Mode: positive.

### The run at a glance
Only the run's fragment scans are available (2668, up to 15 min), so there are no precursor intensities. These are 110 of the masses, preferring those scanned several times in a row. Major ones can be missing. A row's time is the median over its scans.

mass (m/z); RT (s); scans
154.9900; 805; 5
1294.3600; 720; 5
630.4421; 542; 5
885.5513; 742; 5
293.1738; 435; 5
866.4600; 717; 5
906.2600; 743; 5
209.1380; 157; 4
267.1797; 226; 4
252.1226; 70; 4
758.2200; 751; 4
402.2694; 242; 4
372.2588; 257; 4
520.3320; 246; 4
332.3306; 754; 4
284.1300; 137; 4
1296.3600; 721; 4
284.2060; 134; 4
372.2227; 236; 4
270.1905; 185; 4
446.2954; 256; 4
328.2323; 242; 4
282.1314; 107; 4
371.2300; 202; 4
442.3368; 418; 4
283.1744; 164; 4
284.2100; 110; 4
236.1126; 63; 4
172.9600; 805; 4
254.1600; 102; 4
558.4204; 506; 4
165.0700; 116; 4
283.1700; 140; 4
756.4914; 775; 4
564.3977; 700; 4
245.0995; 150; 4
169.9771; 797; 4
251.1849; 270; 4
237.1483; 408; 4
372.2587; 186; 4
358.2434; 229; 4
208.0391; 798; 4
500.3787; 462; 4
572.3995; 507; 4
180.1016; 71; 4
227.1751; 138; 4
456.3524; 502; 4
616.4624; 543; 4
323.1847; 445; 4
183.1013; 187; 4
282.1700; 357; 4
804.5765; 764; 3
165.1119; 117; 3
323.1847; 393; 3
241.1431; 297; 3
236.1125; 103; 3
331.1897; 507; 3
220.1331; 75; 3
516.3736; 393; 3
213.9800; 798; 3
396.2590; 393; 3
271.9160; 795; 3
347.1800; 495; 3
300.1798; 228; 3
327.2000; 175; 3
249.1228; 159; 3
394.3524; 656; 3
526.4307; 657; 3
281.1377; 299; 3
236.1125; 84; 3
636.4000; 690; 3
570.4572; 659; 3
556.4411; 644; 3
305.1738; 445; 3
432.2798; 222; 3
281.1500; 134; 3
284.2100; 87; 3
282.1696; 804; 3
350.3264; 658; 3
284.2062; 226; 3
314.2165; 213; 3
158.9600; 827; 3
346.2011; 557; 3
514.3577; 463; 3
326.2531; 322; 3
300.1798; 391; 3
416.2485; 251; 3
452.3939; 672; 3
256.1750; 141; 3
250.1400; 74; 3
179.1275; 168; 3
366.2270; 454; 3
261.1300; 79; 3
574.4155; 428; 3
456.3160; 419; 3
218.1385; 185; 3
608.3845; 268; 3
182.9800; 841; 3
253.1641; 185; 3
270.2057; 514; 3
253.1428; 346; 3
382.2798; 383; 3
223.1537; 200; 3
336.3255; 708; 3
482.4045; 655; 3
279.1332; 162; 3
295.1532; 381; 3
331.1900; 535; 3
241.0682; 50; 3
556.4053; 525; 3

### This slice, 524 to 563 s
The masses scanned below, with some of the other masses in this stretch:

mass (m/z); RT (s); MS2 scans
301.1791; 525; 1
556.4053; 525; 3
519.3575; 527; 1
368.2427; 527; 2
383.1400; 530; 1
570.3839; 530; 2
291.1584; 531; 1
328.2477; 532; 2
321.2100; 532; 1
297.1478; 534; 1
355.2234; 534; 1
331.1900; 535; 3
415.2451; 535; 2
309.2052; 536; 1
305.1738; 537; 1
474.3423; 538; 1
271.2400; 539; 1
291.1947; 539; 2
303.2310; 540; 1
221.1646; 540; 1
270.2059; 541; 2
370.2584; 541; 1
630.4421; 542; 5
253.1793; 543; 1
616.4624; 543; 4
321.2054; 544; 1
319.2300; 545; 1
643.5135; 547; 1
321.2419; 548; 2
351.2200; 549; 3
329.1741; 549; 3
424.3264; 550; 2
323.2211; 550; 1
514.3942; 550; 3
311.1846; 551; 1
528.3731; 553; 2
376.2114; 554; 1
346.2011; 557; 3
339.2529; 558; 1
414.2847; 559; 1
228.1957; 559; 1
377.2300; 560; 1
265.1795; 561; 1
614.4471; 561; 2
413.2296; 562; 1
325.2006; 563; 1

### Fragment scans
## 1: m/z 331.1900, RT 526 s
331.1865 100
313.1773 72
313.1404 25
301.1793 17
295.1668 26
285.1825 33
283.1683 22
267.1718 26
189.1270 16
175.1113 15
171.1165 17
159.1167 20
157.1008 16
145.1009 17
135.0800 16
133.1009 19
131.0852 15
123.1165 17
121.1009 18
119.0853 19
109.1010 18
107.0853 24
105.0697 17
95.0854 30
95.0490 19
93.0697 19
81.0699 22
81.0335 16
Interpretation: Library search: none. No formula scored well. Mass differences fit CH2O to 301.1793. Small ions: 171.1165 C13H15+, 159.1167 C12H15+, 157.1008 C12H13+, 135.0800 C9H11O+, 131.0852 C10H11+, 123.1165 C9H15+, 119.0853 C9H11+, 109.1010 C8H13+, 107.0853 C8H11+, 105.0697 C8H9+, 95.0854 C7H11+, 95.0490 C6H7O+, 93.0697 C7H9+, 81.0699 C6H9+, 81.0335 C5H5O+.

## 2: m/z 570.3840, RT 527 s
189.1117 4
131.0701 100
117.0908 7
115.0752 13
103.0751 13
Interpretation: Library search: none. Ranked ion formulas (unconfirmed): C27H56NO11+, score 0.76. Top candidate: [M+NH4]+ of C27H52O11. If C27H56NO11+: fragment formulas: 189.1117 C9H17O4+, 131.0701 C6H11O3+, 117.0908 C6H13O2+, 115.0752 C6H11O2+, 103.0751 C5H11O2+.

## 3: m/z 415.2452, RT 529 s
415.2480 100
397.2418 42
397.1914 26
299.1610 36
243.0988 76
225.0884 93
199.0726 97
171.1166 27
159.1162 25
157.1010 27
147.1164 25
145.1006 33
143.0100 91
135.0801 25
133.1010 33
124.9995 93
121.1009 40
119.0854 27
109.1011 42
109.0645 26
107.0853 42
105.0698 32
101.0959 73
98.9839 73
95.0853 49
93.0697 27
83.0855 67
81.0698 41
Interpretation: Likely bis(2-butoxyethyl) 2-(3-hydroxybutoxy)ethyl phosphate, CCCCOCCOP(=O)(OCCOCCCC)OCCOCCC(C)O or a close isomer (C18H39O8P, [M+H]+). Estimated probability 0.78. Likely class: Organic phosphoric acids and derivatives.
Peak assignments:
- 415.2480 C18H40O8P+ (precursor)
- 299.1610 C12H28O6P+
- 243.0988 C8H20O6P+
- 225.0884 C8H18O5P+
- 199.0726 C6H16O5P+
- 171.1166 C13H15+
- 159.1162 C12H15+
- 157.1010 C12H13+
- 147.1164 C11H15+
- 143.0100 C2H8O5P+
- 135.0801 C9H11O+
- 124.9995 C2H6O4P+
- 119.0854 C9H11+
- 109.1011 C8H13+
- 109.0645 C7H9O+
- 107.0853 C8H11+
- 105.0698 C8H9+
- 101.0959 C6H13O+
- 98.9839 H4O4P+
- 95.0853 C7H11+
- 93.0697 C7H9+
- 83.0855 C6H11+
- 81.0698 C6H9+

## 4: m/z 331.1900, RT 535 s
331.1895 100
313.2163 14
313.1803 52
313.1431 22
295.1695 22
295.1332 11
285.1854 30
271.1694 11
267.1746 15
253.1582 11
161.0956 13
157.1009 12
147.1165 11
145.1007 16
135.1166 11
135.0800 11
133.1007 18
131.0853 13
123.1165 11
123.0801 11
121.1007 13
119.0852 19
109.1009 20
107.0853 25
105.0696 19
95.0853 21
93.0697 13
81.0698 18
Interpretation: Composition C20H27O4+; not identified further. Estimated probability 1.00.
Peak assignments:
- 331.1895 C20H27O4+ (precursor)
- 295.1695 C20H23O2+ (2 H2O lost)
- 271.1694 C18H23O2+ (C2H4O2 lost)
- 267.1746 C19H23O+ (CH2O2 + H2O lost)
- 253.1582 C18H21O+ (C2H6O3 lost)
- 161.0956 C11H13O+
- 157.1009 C12H13+
- 147.1165 C11H15+
- 135.1166 C10H15+
- 135.0800 C9H11O+
- 131.0853 C10H11+
- 123.1165 C9H15+
- 123.0801 C8H11O+
- 119.0852 C9H11+
- 109.1009 C8H13+
- 107.0853 C8H11+
- 105.0696 C8H9+
- 95.0853 C7H11+
- 93.0697 C7H9+
- 81.0698 C6H9+

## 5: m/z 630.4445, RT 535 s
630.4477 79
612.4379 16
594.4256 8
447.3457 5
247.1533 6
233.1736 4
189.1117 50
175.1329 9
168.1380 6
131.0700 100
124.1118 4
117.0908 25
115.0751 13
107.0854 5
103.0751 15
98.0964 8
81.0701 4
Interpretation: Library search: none. Ranked ion formulas (unconfirmed): C32H66NNaO7P+, score 0.18. Small ions: 168.1380 C10H18NO+, 131.0700 C6H11O3+, 117.0908 C6H13O2+, 115.0751 C6H11O2+, 107.0854 C8H11+, 103.0751 C5H11O2+, 98.0964 C6H12N+.

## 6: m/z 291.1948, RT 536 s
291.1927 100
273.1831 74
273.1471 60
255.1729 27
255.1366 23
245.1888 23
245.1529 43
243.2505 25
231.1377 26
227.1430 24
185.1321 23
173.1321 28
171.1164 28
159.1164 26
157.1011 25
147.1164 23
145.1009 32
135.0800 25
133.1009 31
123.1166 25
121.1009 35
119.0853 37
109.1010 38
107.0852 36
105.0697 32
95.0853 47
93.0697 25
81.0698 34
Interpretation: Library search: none. No formula scored well. Mass differences fit H2O to 273.1831, 2 H2O to 255.1729, CH2O2 to 245.1888, C2H6O to 245.1529. Small ions: 173.1321 C13H17+, 171.1164 C13H15+, 159.1164 C12H15+, 157.1011 C12H13+, 147.1164 C11H15+, 135.0800 C9H11O+, 123.1166 C9H15+, 119.0853 C9H11+, 109.1010 C8H13+, 107.0852 C8H11+, 105.0697 C8H9+, 95.0853 C7H11+, 93.0697 C7H9+, 81.0698 C6H9+.

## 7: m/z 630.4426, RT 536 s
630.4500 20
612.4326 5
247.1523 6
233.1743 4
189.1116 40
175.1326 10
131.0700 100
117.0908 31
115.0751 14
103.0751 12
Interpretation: Tentative composition C30H64NO12+. Estimated probability 0.54.
Ranked candidates for C30H60O12 [M+NH4]+:
- CC(O)COC(C)COC(C)COC(C)COC(C)COC(C)COC(C)COC(C)COC(C)COC(C)C(=O)O (in silico), p=0.11
- CC(O)COC(C)COC(C)COC(C)COC(C)COC(C)COC(C)COC(C)COC(C)COCCC(=O)O, p=0.05
- other, p=0.84
Peak assignments:
- 612.4326 C30H62NO11+ (H2O lost)
- 233.1743 C12H25O4+
- 189.1116 C9H17O4+
- 175.1326 C9H19O3+
- 131.0700 C6H11O3+
- 117.0908 C6H13O2+
- 115.0751 C6H11O2+
- 103.0751 C5H11O2+

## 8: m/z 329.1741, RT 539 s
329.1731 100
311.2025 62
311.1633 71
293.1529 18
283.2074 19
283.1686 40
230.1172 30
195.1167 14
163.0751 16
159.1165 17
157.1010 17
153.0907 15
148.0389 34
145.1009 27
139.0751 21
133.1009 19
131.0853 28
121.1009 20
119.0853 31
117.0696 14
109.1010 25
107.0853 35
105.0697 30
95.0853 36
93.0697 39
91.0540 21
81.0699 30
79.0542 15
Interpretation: Composition C20H25O4+; not identified further. Estimated probability 0.99.
Peak assignments:
- 329.1731 C20H25O4+ (precursor)
- 311.1633 C20H23O3+ (H2O lost)
- 293.1529 C20H21O2+ (2 H2O lost)
- 283.1686 C19H23O2+ (CH2O2 lost)
- 195.1167 C15H15+
- 163.0751 C10H11O2+
- 159.1165 C12H15+
- 157.1010 C12H13+
- 153.0907 C9H13O2+
- 139.0751 C8H11O2+
- 131.0853 C10H11+
- 119.0853 C9H11+
- 117.0696 C9H9+
- 109.1010 C8H13+
- 107.0853 C8H11+
- 105.0697 C8H9+
- 95.0853 C7H11+
- 93.0697 C7H9+
- 91.0540 C7H7+
- 81.0699 C6H9+
- 79.0542 C6H7+

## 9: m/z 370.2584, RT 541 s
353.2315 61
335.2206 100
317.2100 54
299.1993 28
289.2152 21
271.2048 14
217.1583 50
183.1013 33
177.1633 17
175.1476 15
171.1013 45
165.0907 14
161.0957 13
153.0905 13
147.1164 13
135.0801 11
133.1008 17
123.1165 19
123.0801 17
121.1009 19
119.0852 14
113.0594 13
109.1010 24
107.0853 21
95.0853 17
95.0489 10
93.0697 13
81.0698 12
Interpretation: C20H36NO5+; most likely C20H32O5 as [M+NH4]+. No structure assigned. Estimated probability 0.99.
Peak assignments:
- 353.2315 C20H33O5+ (NH3 lost)
- 335.2206 C20H31O4+ (H2O + NH3 lost)
- 317.2100 C20H29O3+ (2 H2O + NH3 lost)
- 299.1993 C20H27O2+
- 289.2152 C19H29O2+
- 271.2048 C19H27O+
- 183.1013 C10H15O3+
- 177.1633 C13H21+
- 175.1476 C13H19+
- 171.1013 C9H15O3+
- 165.0907 C10H13O2+
- 161.0957 C11H13O+
- 153.0905 C9H13O2+
- 147.1164 C11H15+
- 135.0801 C9H11O+
- 123.1165 C9H15+
- 123.0801 C8H11O+
- 119.0852 C9H11+
- 113.0594 C6H9O2+
- 109.1010 C8H13+
- 107.0853 C8H11+
- 95.0853 C7H11+
- 95.0489 C6H7O+
- 93.0697 C7H9+
- 81.0698 C6H9+

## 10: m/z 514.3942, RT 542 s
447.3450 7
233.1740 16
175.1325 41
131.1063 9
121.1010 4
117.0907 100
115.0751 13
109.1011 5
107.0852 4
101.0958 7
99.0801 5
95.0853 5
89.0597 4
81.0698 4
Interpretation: C25H56NO9+; most likely C25H52O9 as [M+NH4]+. No structure assigned. Estimated probability 0.94. Likely class: Organooxygen compounds.
Peak assignments:
- 233.1740 C12H25O4+
- 175.1325 C9H19O3+
- 131.1063 C7H15O2+
- 117.0907 C6H13O2+
- 115.0751 C6H11O2+
- 109.1011 C8H13+
- 107.0852 C8H11+
- 101.0958 C6H13O+
- 99.0801 C6H11O+
- 95.0853 C7H11+
- 89.0597 C4H9O2+
- 81.0698 C6H9+

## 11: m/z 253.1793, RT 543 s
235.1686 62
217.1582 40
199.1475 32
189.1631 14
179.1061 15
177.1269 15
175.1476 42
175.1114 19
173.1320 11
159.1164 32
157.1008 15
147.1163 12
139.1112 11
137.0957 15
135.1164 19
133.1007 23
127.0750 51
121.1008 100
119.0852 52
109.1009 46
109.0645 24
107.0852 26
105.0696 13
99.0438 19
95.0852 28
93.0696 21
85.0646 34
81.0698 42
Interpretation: Composition C15H25O3+; not identified further. Estimated probability 1.00.
Peak assignments:
- 235.1686 C15H23O2+ (H2O lost)
- 217.1582 C15H21O+ (2 H2O lost)
- 199.1475 C15H19+ (3 H2O lost)
- 189.1631 C14H21+ (CH2O2 + H2O lost)
- 179.1061 C11H15O2+ (C4H10O lost)
- 177.1269 C12H17O+ (C3H8O2 lost)
- 175.1476 C13H19+ (C2H6O3 lost)
- 175.1114 C12H15O+
- 173.1320 C13H17+
- 159.1164 C12H15+
- 157.1008 C12H13+
- 147.1163 C11H15+
- 139.1112 C9H15O+
- 137.0957 C9H13O+
- 135.1164 C10H15+
- 127.0750 C7H11O2+
- 119.0852 C9H11+
- 109.1009 C8H13+
- 109.0645 C7H9O+
- 107.0852 C8H11+
- 105.0696 C8H9+
- 99.0438 C5H7O2+
- 95.0852 C7H11+
- 93.0696 C7H9+
- 85.0646 C5H9O+
- 81.0698 C6H9+

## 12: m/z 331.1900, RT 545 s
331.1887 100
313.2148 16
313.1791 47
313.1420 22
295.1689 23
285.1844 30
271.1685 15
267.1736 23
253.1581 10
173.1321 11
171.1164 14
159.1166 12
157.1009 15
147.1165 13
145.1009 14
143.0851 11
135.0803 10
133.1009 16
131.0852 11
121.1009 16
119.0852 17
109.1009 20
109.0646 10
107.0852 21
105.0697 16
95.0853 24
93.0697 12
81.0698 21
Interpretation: Composition C20H27O4+; not identified further. Estimated probability 1.00.
Peak assignments:
- 331.1887 C20H27O4+ (precursor)
- 313.1791 C20H25O3+ (H2O lost)
- 295.1689 C20H23O2+ (2 H2O lost)
- 285.1844 C19H25O2+ (CH2O2 lost)
- 271.1685 C18H23O2+ (C2H4O2 lost)
- 267.1736 C19H23O+ (CH2O2 + H2O lost)
- 253.1581 C18H21O+ (C2H6O3 lost)
- 173.1321 C13H17+
- 171.1164 C13H15+
- 159.1166 C12H15+
- 157.1009 C12H13+
- 147.1165 C11H15+
- 143.0851 C11H11+
- 135.0803 C9H11O+
- 131.0852 C10H11+
- 119.0852 C9H11+
- 109.1009 C8H13+
- 109.0646 C7H9O+
- 107.0852 C8H11+
- 105.0697 C8H9+
- 95.0853 C7H11+
- 93.0697 C7H9+
- 81.0698 C6H9+

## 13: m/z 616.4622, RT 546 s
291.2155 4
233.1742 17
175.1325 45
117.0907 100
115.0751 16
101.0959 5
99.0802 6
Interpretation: [M+NH4]+ of C30H62O11: PPG (10), CC(O)COC(C)COC(C)COC(C)COC(C)COC(C)COC(C)COC(C)COC(C)COC(C)CO, or an isomer much like it. Estimated probability 0.95. Likely class: Organooxygen compounds.
Ranked candidates for C30H62O11 [M+NH4]+:
- PPG (10), CC(O)COC(C)COC(C)COC(C)COC(C)COC(C)COC(C)COC(C)COC(C)COC(C)CO, p=0.48
- CC(O)COC(C)COC(C)COC(C)COC(C)COCC(C)OCC(C)OCC(C)OCC(C)OCC(C)O, p=0.10
- other, p=0.42
Peak assignments:
- 291.2155 C15H31O5+
- 233.1742 C12H25O4+
- 175.1325 C9H19O3+
- 117.0907 C6H13O2+
- 115.0751 C6H11O2+
- 101.0959 C6H13O+
- 99.0802 C6H11O+

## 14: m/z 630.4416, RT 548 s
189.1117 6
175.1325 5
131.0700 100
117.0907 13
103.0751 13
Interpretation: C30H64NO12+; most likely C30H60O12 as [M+NH4]+. No structure assigned. Estimated probability 0.96.
Ranked candidates for C30H60O12 [M+NH4]+:
- CC(O)COC(C)COC(C)COC(C)COC(C)COC(C)COC(C)COC(C)COC(C)COC(C)C(=O)O (in silico), p=0.09
- CC(O)COC(C)COC(C)COC(C)COC(C)COC(C)COC(C)COC(C)COC(C)COCCC(=O)O, p=0.06
- other, p=0.85
Peak assignments:
- 189.1117 C9H17O4+
- 175.1325 C9H19O3+
- 131.0700 C6H11O3+
- 117.0907 C6H13O2+
- 103.0751 C5H11O2+

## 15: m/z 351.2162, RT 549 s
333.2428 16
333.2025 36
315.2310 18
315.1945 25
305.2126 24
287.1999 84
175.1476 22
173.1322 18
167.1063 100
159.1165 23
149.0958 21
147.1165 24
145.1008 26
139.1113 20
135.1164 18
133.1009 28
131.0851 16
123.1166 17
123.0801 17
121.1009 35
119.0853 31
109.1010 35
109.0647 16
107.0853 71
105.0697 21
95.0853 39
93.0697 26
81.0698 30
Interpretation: C20H31O5+; most likely C20H30O5 as [M+H]+. No structure assigned. Estimated probability 0.93.
Peak assignments:
- 315.1945 C20H27O3+ (2 H2O lost)
- 287.1999 C19H27O2+ (CH2O2 + H2O lost)
- 175.1476 C13H19+
- 173.1322 C13H17+
- 167.1063 C10H15O2+
- 159.1165 C12H15+
- 149.0958 C10H13O+
- 147.1165 C11H15+
- 139.1113 C9H15O+
- 135.1164 C10H15+
- 131.0851 C10H11+
- 123.1166 C9H15+
- 123.0801 C8H11O+
- 119.0853 C9H11+
- 109.1010 C8H13+
- 109.0647 C7H9O+
- 107.0853 C8H11+
- 105.0697 C8H9+
- 95.0853 C7H11+
- 93.0697 C7H9+
- 81.0698 C6H9+

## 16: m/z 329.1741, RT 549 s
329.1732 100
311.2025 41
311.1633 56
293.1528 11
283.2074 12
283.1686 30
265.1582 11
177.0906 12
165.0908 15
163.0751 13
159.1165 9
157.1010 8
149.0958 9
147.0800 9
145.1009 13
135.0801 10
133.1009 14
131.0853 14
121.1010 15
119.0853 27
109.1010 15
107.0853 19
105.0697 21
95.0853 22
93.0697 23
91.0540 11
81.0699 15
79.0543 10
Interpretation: Composition C20H25O4+; not identified further. Estimated probability 1.00.
Peak assignments:
- 329.1732 C20H25O4+ (precursor)
- 311.1633 C20H23O3+ (H2O lost)
- 293.1528 C20H21O2+ (2 H2O lost)
- 283.1686 C19H23O2+ (CH2O2 lost)
- 265.1582 C19H21O+ (CH2O2 + H2O lost)
- 177.0906 C11H13O2+
- 165.0908 C10H13O2+
- 163.0751 C10H11O2+
- 159.1165 C12H15+
- 157.1010 C12H13+
- 149.0958 C10H13O+
- 147.0800 C10H11O+
- 135.0801 C9H11O+
- 131.0853 C10H11+
- 119.0853 C9H11+
- 109.1010 C8H13+
- 107.0853 C8H11+
- 105.0697 C8H9+
- 95.0853 C7H11+
- 93.0697 C7H9+
- 91.0540 C7H7+
- 81.0699 C6H9+
- 79.0543 C6H7+

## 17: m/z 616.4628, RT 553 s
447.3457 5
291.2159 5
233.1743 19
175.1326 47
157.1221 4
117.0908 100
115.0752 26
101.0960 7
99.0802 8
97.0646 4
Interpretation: [M+NH4]+ of C30H62O11: PPG (10), CC(O)COC(C)COC(C)COC(C)COC(C)COC(C)COC(C)COC(C)COC(C)COC(C)CO, or an isomer much like it. Estimated probability 0.95. Likely class: Organooxygen compounds.
Ranked candidates for C30H62O11 [M+NH4]+:
- PPG (10), CC(O)COC(C)COC(C)COC(C)COC(C)COC(C)COC(C)COC(C)COC(C)COC(C)CO, p=0.48
- CC(O)COC(C)COC(C)COC(C)COC(C)COCC(C)OCC(C)OCC(C)OCC(C)OCC(C)O, p=0.10
- other, p=0.42
Peak assignments:
- 291.2159 C15H31O5+
- 233.1743 C12H25O4+
- 175.1326 C9H19O3+
- 157.1221 C9H17O2+
- 117.0908 C6H13O2+
- 115.0752 C6H11O2+
- 101.0960 C6H13O+
- 99.0802 C6H11O+
- 97.0646 C6H9O+

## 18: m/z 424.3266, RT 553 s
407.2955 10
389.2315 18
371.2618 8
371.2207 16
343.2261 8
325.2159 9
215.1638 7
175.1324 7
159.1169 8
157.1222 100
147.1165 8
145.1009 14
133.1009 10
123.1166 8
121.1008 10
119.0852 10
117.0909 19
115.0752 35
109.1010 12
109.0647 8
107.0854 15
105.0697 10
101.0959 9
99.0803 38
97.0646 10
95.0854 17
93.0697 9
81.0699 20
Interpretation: Tentatively C=CCOCC(C)OCC(C)OCC(C)OCC(C)OCC(C)OCC(C)O or a related isomer (C21H42O7, [M+NH4]+). Estimated probability 0.50. Likely class: Organooxygen compounds.
Ranked candidates for C21H42O7 [M+NH4]+:
- C=CCOCC(C)OCC(C)OCC(C)OCC(C)OCC(C)OCC(C)O, p=0.41
- other, p=0.59
Peak assignments:
- 215.1638 C12H23O3+
- 175.1324 C9H19O3+
- 159.1169 C12H15+
- 157.1222 C9H17O2+
- 147.1165 C11H15+
- 123.1166 C9H15+
- 119.0852 C9H11+
- 117.0909 C6H13O2+
- 115.0752 C6H11O2+
- 109.1010 C8H13+
- 109.0647 C7H9O+
- 107.0854 C8H11+
- 105.0697 C8H9+
- 101.0959 C6H13O+
- 99.0803 C6H11O+
- 97.0646 C6H9O+
- 95.0854 C7H11+
- 93.0697 C7H9+
- 81.0699 C6H9+

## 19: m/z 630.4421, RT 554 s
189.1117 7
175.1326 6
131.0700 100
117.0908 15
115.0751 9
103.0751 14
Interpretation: C30H64NO12+; most likely C30H60O12 as [M+NH4]+. No structure assigned. Estimated probability 0.96.
Ranked candidates for C30H60O12 [M+NH4]+:
- CC(O)COC(C)COC(C)COC(C)COC(C)COC(C)COC(C)COC(C)COC(C)COC(C)C(=O)O (in silico), p=0.09
- CC(O)COC(C)COC(C)COC(C)COC(C)COC(C)COC(C)COC(C)COC(C)COCCC(=O)O, p=0.06
- other, p=0.85
Peak assignments:
- 189.1117 C9H17O4+
- 175.1326 C9H19O3+
- 131.0700 C6H11O3+
- 117.0908 C6H13O2+
- 115.0751 C6H11O2+
- 103.0751 C5H11O2+

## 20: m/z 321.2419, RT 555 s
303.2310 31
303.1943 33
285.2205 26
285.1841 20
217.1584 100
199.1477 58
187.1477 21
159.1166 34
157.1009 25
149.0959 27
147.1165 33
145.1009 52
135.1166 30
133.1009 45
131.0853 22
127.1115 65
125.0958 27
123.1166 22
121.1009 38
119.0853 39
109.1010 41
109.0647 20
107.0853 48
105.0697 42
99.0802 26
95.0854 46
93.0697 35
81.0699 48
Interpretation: Level 3: related to FA 18:4, with +C2H4O (+44.0262 Da). (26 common, 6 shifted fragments) So [M+H]+ of C20H32O3. The scaffold is a hypothesis.
Peak assignments:
- 303.2310 C20H31O2+ (H2O lost)
- 285.2205 C20H29O+ (2 H2O lost)
- 217.1584 C15H21O+
- 187.1477 C14H19+
- 159.1166 C12H15+
- 157.1009 C12H13+
- 149.0959 C10H13O+
- 147.1165 C11H15+
- 135.1166 C10H15+
- 127.1115 C8H15O+
- 125.0958 C8H13O+
- 123.1166 C9H15+
- 119.0853 C9H11+
- 109.1010 C8H13+
- 107.0853 C8H11+
- 105.0697 C8H9+
- 99.0802 C6H11O+
- 95.0854 C7H11+
- 93.0697 C7H9+
- 81.0699 C6H9+

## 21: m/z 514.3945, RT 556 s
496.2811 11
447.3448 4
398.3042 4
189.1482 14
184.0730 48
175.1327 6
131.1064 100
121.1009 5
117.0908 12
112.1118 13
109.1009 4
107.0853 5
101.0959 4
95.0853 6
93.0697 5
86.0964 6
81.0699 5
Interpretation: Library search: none. No formula scored well. Small ions: 131.1064 C7H15O2+, 117.0908 C6H13O2+, 112.1118 C7H14N+, 95.0853 C7H11+, 93.0697 C7H9+, 86.0964 C5H12N+, 81.0699 C6H9+.

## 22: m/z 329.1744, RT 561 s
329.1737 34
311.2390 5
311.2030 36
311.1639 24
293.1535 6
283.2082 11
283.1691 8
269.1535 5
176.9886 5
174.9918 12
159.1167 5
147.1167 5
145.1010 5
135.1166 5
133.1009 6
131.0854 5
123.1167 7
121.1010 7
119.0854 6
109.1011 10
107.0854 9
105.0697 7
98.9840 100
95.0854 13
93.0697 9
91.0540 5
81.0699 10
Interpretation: Composition C20H25O4+; not identified further. May be an in-source fragment. Much of the strong signal is not assigned to this ion.

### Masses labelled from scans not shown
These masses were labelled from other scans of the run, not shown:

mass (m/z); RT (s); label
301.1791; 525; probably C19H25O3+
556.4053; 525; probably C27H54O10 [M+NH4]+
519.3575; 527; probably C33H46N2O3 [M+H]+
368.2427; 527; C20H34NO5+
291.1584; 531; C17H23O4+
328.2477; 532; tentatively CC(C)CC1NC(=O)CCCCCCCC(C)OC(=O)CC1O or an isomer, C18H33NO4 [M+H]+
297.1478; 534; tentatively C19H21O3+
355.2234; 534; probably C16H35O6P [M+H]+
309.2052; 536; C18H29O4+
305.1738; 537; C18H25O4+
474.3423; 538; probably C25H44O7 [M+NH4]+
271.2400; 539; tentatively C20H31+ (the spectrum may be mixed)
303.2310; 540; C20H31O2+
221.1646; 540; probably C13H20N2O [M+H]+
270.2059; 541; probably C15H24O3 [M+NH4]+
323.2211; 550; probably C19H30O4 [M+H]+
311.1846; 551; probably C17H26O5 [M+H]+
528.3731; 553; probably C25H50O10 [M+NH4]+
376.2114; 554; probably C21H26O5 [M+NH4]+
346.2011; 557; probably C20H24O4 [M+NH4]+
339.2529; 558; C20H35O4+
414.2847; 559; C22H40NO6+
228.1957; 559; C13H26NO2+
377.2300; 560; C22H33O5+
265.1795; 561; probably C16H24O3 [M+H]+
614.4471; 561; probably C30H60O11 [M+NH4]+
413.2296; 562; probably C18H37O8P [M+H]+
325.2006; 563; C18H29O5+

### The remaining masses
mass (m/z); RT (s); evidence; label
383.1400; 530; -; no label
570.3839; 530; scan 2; no label
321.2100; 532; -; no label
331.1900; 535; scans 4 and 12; C20H27O4+
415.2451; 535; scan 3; likely bis(2-butoxyethyl) 2-(3-hydroxybutoxy)ethyl phosphate or an isomer, C18H39O8P [M+H]+, usually a lab contaminant
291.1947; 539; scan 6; no label
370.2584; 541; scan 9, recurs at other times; probably C20H32O5 [M+NH4]+ (perhaps background, or a peak's tail)
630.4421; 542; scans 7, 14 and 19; probably C30H60O12 [M+NH4]+
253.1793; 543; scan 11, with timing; probably [M+H]+ of the molecule that gives 270.2059 (C15H24O3)
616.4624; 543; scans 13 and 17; PPG (10) or an isomer, C30H62O11 [M+NH4]+, usually a lab contaminant
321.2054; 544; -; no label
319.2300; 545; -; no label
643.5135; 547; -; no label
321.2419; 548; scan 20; probably C20H32O3 [M+H]+
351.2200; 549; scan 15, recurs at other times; probably C20H30O5 [M+H]+ (perhaps background, or a peak's tail)
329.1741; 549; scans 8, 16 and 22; C20H25O4+
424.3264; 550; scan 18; tentatively C=CCOCC(C)OCC(C)OCC(C)OCC(C)OCC(C)OCC(C)O or an isomer, C21H42O7 [M+NH4]+, usually a lab contaminant
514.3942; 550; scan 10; probably C25H52O9 [M+NH4]+

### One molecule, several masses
- At 541 s, 2 masses probably come from one molecule, C15H24O3: 270.2059 [M+NH4]+ and 253.1793 [M+H]+.